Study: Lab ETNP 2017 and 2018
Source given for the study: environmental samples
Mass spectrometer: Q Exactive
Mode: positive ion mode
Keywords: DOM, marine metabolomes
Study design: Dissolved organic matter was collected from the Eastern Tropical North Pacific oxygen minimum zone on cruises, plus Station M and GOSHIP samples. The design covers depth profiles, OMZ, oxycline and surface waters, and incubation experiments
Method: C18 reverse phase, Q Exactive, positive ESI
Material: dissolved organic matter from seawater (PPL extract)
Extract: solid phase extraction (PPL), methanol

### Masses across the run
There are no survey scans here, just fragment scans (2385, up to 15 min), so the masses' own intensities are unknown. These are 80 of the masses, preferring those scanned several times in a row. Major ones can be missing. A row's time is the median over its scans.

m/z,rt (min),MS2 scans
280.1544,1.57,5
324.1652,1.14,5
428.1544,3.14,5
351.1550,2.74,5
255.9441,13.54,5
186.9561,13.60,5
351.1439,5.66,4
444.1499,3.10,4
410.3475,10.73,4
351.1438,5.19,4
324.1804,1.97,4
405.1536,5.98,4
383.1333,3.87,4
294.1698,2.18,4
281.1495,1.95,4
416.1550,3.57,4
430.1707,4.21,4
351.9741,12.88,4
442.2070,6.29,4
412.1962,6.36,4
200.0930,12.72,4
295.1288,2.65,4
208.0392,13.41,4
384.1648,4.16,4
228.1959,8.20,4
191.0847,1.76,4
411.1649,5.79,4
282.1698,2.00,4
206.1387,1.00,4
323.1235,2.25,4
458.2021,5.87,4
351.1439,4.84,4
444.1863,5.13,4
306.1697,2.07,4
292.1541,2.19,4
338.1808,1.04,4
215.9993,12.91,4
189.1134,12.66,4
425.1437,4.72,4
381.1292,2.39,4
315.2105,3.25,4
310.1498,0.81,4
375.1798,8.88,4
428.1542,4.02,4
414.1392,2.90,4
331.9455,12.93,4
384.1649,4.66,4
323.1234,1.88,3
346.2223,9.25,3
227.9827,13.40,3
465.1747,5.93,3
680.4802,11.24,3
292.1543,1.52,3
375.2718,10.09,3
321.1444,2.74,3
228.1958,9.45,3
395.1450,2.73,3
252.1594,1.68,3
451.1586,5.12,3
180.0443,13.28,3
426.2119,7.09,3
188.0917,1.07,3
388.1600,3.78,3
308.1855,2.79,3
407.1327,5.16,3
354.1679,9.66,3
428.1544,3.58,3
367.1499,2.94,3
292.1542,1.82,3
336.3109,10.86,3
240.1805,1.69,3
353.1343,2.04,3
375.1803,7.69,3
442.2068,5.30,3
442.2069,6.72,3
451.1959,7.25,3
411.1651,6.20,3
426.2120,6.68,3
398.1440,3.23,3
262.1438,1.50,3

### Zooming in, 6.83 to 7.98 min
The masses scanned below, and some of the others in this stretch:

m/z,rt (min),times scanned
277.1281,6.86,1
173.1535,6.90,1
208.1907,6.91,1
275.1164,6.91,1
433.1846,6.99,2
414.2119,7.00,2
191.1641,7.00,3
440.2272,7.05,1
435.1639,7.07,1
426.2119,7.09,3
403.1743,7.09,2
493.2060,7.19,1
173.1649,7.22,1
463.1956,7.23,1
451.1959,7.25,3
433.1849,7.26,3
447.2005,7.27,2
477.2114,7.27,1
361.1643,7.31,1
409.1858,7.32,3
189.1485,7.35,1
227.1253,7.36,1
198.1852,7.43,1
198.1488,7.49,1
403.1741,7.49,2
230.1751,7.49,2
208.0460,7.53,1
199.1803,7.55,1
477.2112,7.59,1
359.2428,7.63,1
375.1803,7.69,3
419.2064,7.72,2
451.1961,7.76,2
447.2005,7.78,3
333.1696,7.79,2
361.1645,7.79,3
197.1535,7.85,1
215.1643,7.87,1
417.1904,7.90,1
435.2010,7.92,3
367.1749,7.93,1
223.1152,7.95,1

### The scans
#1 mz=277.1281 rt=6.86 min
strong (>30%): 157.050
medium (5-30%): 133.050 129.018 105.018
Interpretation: C12H20O7, seen as [M+H]+. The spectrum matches Triethyl citrate, C(=O)(OCC)C(O)(CC(=O)OCC)CC(=O)OCC (MSI level 2). (Organic acids and derivatives / Carboxylic acids and derivatives).
Peaks:
  m/z 105.018 C3H5O4+ (C9H16O3 lost)
  m/z 129.018 C5H5O4+ (C7H16O3 lost)
  m/z 133.050 C5H9O4+ (C7H12O3 lost)
  m/z 157.050 C7H9O4+ (C5H12O3 lost)

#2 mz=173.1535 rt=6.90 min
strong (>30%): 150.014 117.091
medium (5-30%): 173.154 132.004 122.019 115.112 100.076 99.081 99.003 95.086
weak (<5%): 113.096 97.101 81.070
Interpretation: C10H21O2+; most likely C10H20O2 as [M+H]+. No structure assigned. (p = 0.93).
Peaks:
  m/z 81.070 C6H9+
  m/z 95.086 C7H11+
  m/z 97.101 C7H13+ (C3H8O2 lost)
  m/z 99.081 C6H11O+ (C4H10O lost)
  m/z 113.096 C7H13O+ (C3H8O lost)
  m/z 115.112 C7H15O+ (C3H6O lost)
  m/z 117.091 C6H13O2+ (C4H8 lost)
  m/z 173.154 C10H21O2+ (precursor)

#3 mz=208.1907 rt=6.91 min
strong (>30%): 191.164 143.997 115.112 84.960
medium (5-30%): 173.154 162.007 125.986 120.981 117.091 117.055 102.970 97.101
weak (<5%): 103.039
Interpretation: C10H26NO3+; most likely C10H22O3 as [M+NH4]+. No structure assigned. Much of the strong signal is not assigned to this ion.

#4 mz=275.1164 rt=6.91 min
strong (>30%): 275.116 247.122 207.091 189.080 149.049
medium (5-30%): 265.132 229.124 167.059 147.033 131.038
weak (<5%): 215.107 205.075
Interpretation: Likely calcium adduct ion: CaC12H22NO2Na+. (p = 0.63)

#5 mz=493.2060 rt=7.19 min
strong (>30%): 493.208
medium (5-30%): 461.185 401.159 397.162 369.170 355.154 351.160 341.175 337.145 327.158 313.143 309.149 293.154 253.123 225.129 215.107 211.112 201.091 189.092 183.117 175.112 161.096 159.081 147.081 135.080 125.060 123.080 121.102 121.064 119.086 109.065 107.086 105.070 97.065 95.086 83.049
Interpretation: Tentative composition C25H33O10+. This scan alone may not settle the call. (p = 0.75).
Peaks:
  m/z 83.049 C5H7O+
  m/z 95.086 C7H11+
  m/z 97.065 C6H9O+
  m/z 105.070 C8H9+
  m/z 107.086 C8H11+
  m/z 109.065 C7H9O+
  m/z 119.086 C9H11+
  m/z 121.064 C8H9O+
  m/z 121.102 C9H13+
  m/z 123.080 C8H11O+
  m/z 125.060 C7H9O2+
  m/z 135.080 C9H11O+
  m/z 147.081 C10H11O+
  m/z 159.081 C11H11O+
  m/z 161.096 C11H13O+
  m/z 175.112 C12H15O+
  m/z 183.117 C14H15+
  m/z 189.092 C12H13O2+
  m/z 201.091 C13H13O2+
  m/z 211.112 C15H15O+
  m/z 215.107 C14H15O2+
  m/z 253.123 C17H17O2+
  m/z 293.154 C20H21O2+
  m/z 309.149 C20H21O3+ (C5H12O7 lost)
  m/z 313.143 C19H21O4+ (C6H12O6 lost)
  m/z 341.175 C21H25O4+ (C4H8O6 lost)
  m/z 351.160 C22H23O4+
  m/z 355.154 C21H23O5+ (C4H10O5 lost)
  m/z 369.170 C22H25O5+ (C3H8O5 lost)
  m/z 401.159 C22H25O7+ (C3H8O3 lost)
  m/z 493.208 C25H33O10+ (precursor)

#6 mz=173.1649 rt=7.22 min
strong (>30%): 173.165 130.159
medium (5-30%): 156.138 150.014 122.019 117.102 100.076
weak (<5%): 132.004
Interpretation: [M+H]+ of C9H20N2O; best candidate, uncertain: 1,1-dibutylurea, CCCCN(CCCC)C(N)=O. (p = 0.53). Likely class: Organic carbonic acids and derivatives.
Peaks:
  m/z 100.076 C5H10NO+ (C4H11N lost)
  m/z 117.102 C5H13N2O+ (C4H8 lost)
  m/z 130.159 C8H20N+ (HNCO lost)
  m/z 156.138 C9H18NO+ (NH3 lost)
  m/z 173.165 C9H21N2O+ (precursor)
Structure candidates for C9H20N2O [M+H]+, most likely first:
  1,1-dibutylurea, CCCCN(CCCC)C(N)=O (53%)
  not listed (47%)

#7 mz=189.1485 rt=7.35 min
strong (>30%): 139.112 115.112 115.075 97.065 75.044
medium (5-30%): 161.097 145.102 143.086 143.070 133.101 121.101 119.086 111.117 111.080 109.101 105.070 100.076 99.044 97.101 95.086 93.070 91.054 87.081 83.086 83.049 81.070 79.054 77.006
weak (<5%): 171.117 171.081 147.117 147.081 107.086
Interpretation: C10H21O3+; most likely C10H20O3 as [M+H]+. No structure assigned. (p = 0.98).
Peaks:
  m/z 75.044 C3H7O2+ (C7H14O lost)
  m/z 79.054 C6H7+
  m/z 81.070 C6H9+
  m/z 83.049 C5H7O+
  m/z 83.086 C6H11+ (C4H10O3 lost)
  m/z 87.081 C5H11O+ (C5H10O2 lost)
  m/z 91.054 C7H7+
  m/z 93.070 C7H9+
  m/z 95.086 C7H11+
  m/z 97.065 C6H9O+
  m/z 97.101 C7H13+ (C3H8O3 lost)
  m/z 99.044 C5H7O2+
  m/z 105.070 C8H9+
  m/z 107.086 C8H11+
  m/z 109.101 C8H13+
  m/z 111.080 C7H11O+
  m/z 111.117 C8H15+ (C2H6O3 lost)
  m/z 115.075 C6H11O2+ (C4H10O lost)
  m/z 115.112 C7H15O+ (C3H6O2 lost)
  m/z 119.086 C9H11+
  m/z 121.101 C9H13+
  m/z 139.112 C9H15O+
Structure candidates for C10H20O3 [M+H]+, most likely first:
  methyl (3r)-3-hydroxynonanoate, CCCCCCC(O)CC(=O)OC (15%)
  not listed (85%)

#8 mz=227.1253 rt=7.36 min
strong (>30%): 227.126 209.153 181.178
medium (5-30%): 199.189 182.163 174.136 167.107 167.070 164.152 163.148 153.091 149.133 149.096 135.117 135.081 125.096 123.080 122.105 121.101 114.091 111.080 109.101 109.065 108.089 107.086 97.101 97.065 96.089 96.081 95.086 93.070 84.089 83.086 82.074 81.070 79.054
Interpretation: C10H20NaO4+; most likely C10H20O4 as [M+Na]+. No structure assigned.

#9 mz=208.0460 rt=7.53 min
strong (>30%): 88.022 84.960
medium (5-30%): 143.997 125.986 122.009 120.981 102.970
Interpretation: C7H14NO2S2+; most likely C7H13NO2S2 as [M+H]+. No structure assigned. (p = 0.97).
Peaks:
  m/z 88.022 C3H6NS+ (C4H8O2S lost)
  m/z 122.009 C3H8NS2+ (C4H6O2 lost)
Structure candidates for C7H13NO2S2 [M+H]+, most likely first:
  methyl 3-(dimethylcarbamothioylsulfanyl)propanoate, COC(=O)CCSC(=S)N(C)C (28%)
  CC(CC(=O)O)SC(=S)N(C)C (in silico) (7%)
  not listed (65%)

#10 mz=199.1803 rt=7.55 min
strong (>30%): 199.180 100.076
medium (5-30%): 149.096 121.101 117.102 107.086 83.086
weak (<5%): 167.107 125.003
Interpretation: C11H23N2O+; most likely C11H22N2O as [M+H]+. No structure assigned. (p = 0.96).
Peaks:
  m/z 83.086 C6H11+ (C5H12N2O lost)
  m/z 100.076 C5H10NO+ (C6H13N lost)
  m/z 107.086 C8H11+
  m/z 117.102 C5H13N2O+ (C6H10 lost)
  m/z 121.101 C9H13+
  m/z 199.180 C11H23N2O+ (precursor)

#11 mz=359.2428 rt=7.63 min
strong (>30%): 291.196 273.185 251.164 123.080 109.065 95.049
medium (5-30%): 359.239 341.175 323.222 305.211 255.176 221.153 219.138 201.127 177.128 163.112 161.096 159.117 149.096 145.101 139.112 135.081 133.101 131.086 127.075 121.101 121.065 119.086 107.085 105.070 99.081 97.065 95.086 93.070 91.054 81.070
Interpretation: C19H35O6+; most likely C19H34O6 as [M+H]+. No structure assigned. (p = 0.97). Likely class: Fatty Acyls.
Peaks:
  m/z 81.070 C6H9+
  m/z 91.054 C7H7+
  m/z 93.070 C7H9+
  m/z 95.049 C6H7O+
  m/z 95.086 C7H11+
  m/z 97.065 C6H9O+
  m/z 99.081 C6H11O+
  m/z 105.070 C8H9+
  m/z 107.085 C8H11+
  m/z 109.065 C7H9O+
  m/z 119.086 C9H11+
  m/z 121.065 C8H9O+
  m/z 121.101 C9H13+
  m/z 123.080 C8H11O+
  m/z 127.075 C7H11O2+
  m/z 131.086 C10H11+
  m/z 133.101 C10H13+
  m/z 135.081 C9H11O+
  m/z 139.112 C9H15O+
  m/z 145.101 C11H13+
  m/z 149.096 C10H13O+
  m/z 159.117 C12H15+
  m/z 161.096 C11H13O+
  m/z 163.112 C11H15O+
  m/z 177.128 C12H17O+
  m/z 273.185 C18H25O2+
  m/z 291.196 C18H27O3+
  m/z 305.211 C19H29O3+ (3 H2O lost)
  m/z 323.222 C19H31O4+ (2 H2O lost)

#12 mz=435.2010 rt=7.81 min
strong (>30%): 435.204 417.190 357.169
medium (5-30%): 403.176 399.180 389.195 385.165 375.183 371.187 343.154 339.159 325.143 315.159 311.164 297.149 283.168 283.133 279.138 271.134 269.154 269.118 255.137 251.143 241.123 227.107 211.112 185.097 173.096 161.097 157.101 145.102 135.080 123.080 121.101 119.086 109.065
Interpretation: C23H31O8+; most likely C23H30O8 as [M+H]+. No structure assigned. (p = 0.94). Likely class: Prenol lipids.
Peaks:
  m/z 109.065 C7H9O+
  m/z 119.086 C9H11+
  m/z 121.101 C9H13+
  m/z 123.080 C8H11O+
  m/z 135.080 C9H11O+
  m/z 145.102 C11H13+
  m/z 157.101 C12H13+
  m/z 161.097 C11H13O+
  m/z 173.096 C12H13O+
  m/z 185.097 C13H13O+
  m/z 211.112 C15H15O+
  m/z 227.107 C15H15O2+
  m/z 241.123 C16H17O2+ (C7H14O6 lost)
  m/z 251.143 C18H19O+ (C5H12O7 lost)
  m/z 255.137 C17H19O2+ (C6H12O6 lost)
  m/z 269.118 C17H17O3+ (C6H14O5 lost)
  m/z 269.154 C18H21O2+ (C5H10O6 lost)
  m/z 271.134 C17H19O3+ (C6H12O5 lost)
  m/z 283.133 C18H19O3+ (C5H12O5 lost)
  m/z 283.168 C19H23O2+ (C4H8O6 lost)
  m/z 297.149 C19H21O3+ (C4H10O5 lost)
  m/z 311.164 C20H23O3+ (C3H8O5 lost)
  m/z 315.159 C19H23O4+ (C4H8O4 lost)
  m/z 325.143 C20H21O4+
  m/z 339.159 C21H23O4+
  m/z 343.154 C20H23O5+ (C3H8O3 lost)
  m/z 357.169 C21H25O5+ (C2H6O3 lost)
  m/z 371.187 C22H27O5+ (CH2O2 + H2O lost)
  m/z 385.165 C22H25O6+
  m/z 389.195 C22H29O6+ (CH2O2 lost)
  m/z 399.180 C23H27O6+ (2 H2O lost)
  m/z 403.176 C22H27O7+ (CH4O lost)
  m/z 417.190 C23H29O7+ (H2O lost)
  m/z 435.204 C23H31O8+ (precursor)

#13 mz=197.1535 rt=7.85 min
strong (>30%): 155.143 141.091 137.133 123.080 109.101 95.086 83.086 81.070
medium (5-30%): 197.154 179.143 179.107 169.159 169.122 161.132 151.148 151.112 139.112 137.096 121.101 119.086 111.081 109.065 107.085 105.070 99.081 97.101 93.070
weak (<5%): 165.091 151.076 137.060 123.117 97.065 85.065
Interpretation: Ion formula C12H21O2+; adduct and structure open. (p = 1.00).
Peaks:
  m/z 81.070 C6H9+ (C6H12O2 lost)
  m/z 83.086 C6H11+ (C6H10O2 lost)
  m/z 85.065 C5H9O+ (C7H12O lost)
  m/z 93.070 C7H9+ (C5H12O2 lost)
  m/z 95.086 C7H11+ (C5H10O2 lost)
  m/z 97.065 C6H9O+ (C6H12O lost)
  m/z 97.101 C7H13+ (C5H8O2 lost)
  m/z 99.081 C6H11O+ (C6H10O lost)
  m/z 105.070 C8H9+
  m/z 107.085 C8H11+ (C4H10O2 lost)
  m/z 109.065 C7H9O+ (C5H12O lost)
  m/z 109.101 C8H13+ (C4H8O2 lost)
  m/z 111.081 C7H11O+ (C5H10O lost)
  m/z 119.086 C9H11+
  m/z 121.101 C9H13+ (C3H8O2 lost)
  m/z 123.080 C8H11O+ (C4H10O lost)
  m/z 123.117 C9H15+ (C3H6O2 lost)
  m/z 137.096 C9H13O+ (C3H8O lost)
  m/z 137.133 C10H17+ (C2H4O2 lost)
  m/z 139.112 C9H15O+ (C3H6O lost)
  m/z 141.091 C8H13O2+ (C4H8 lost)
  m/z 151.112 C10H15O+ (C2H6O lost)
  m/z 151.148 C11H19+ (CH2O2 lost)
  m/z 155.143 C10H19O+ (C2H2O lost)
  m/z 161.132 C12H17+ (2 H2O lost)
  m/z 169.122 C10H17O2+ (C2H4 lost)
  m/z 169.159 C11H21O+ (CO lost)
  m/z 179.143 C12H19O+ (H2O lost)
  m/z 197.154 C12H21O2+ (precursor)

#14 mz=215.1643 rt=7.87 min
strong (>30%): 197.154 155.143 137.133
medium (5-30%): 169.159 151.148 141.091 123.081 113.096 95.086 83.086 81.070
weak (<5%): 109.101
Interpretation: C12H23O3+; most likely C12H22O3 as [M+H]+. No structure assigned. (p = 0.97).
Peaks:
  m/z 81.070 C6H9+ (C6H14O3 lost)
  m/z 83.086 C6H11+ (C6H12O3 lost)
  m/z 95.086 C7H11+ (C5H12O3 lost)
  m/z 109.101 C8H13+ (C4H10O3 lost)
  m/z 113.096 C7H13O+ (C5H10O2 lost)
  m/z 137.133 C10H17+ (C2H6O3 lost)
  m/z 141.091 C8H13O2+ (C4H10O lost)
  m/z 151.148 C11H19+ (CH2O2 + H2O lost)
  m/z 155.143 C10H19O+ (C2H4O2 lost)
  m/z 169.159 C11H21O+ (CH2O2 lost)
  m/z 197.154 C12H21O2+ (H2O lost)

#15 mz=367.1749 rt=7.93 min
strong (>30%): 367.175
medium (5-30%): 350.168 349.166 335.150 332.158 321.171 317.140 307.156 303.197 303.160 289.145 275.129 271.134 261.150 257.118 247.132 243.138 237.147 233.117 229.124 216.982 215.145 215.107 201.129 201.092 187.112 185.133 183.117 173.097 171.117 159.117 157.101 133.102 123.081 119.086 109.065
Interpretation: Ion formula C19H27O7+; adduct and structure open.

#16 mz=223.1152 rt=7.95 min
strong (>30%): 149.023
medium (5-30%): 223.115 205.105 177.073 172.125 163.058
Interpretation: Ion formula C13H19OS+; adduct and structure open. This scan alone may not settle the call. Much of the strong signal is not assigned to this ion.

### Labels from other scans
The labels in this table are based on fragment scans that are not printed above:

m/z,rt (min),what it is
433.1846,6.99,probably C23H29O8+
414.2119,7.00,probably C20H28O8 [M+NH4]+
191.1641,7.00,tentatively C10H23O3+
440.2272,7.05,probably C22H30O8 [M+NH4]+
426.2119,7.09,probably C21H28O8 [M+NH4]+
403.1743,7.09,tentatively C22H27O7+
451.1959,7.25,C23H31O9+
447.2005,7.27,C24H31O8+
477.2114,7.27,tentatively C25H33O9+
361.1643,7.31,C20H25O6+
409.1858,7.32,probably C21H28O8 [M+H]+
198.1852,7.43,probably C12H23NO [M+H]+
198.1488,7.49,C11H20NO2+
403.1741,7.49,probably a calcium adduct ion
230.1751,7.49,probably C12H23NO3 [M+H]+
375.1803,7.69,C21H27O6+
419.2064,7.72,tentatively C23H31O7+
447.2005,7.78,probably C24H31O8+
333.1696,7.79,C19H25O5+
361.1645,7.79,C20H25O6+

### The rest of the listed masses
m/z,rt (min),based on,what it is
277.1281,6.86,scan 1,"putatively Triethyl citrate, C12H20O7 [M+H]+, usually a lab contaminant"
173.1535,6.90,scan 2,probably C10H20O2 [M+H]+
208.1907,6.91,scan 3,probably C10H22O3 [M+NH4]+ (the spectrum may be mixed)
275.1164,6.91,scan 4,probably a calcium adduct ion
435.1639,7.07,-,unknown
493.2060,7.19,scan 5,tentatively C25H33O10+
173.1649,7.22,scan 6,"tentatively 1,1-dibutylurea, C9H20N2O [M+H]+"
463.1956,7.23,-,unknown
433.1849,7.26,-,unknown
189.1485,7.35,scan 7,probably C10H20O3 [M+H]+
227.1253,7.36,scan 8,probably C10H20O4 [M+Na]+
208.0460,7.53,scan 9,probably C7H13NO2S2 [M+H]+
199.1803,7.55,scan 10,probably C11H22N2O [M+H]+
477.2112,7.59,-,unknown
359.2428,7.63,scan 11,probably C19H34O6 [M+H]+
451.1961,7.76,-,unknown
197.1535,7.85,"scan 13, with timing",probably [M+H-H2O]+ of the molecule that gives 215.1643 (C12H22O3)
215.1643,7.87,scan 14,probably C12H22O3 [M+H]+
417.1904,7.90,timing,probably [M+H-H2O]+ of the molecule that gives 435.2010 (C23H30O8)
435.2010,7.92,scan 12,probably C23H30O8 [M+H]+
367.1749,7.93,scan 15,probably C19H27O7+
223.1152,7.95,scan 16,probably C13H19OS+ (the spectrum may be mixed)

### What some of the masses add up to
- At 7.87 min, 2 masses probably come from one molecule, C12H22O3: 215.1643 [M+H]+ and 197.1535 [M+H-H2O]+.
- At 7.92 min, 2 masses probably come from one molecule, C23H30O8: 435.2010 [M+H]+ and 417.1904 [M+H-H2O]+.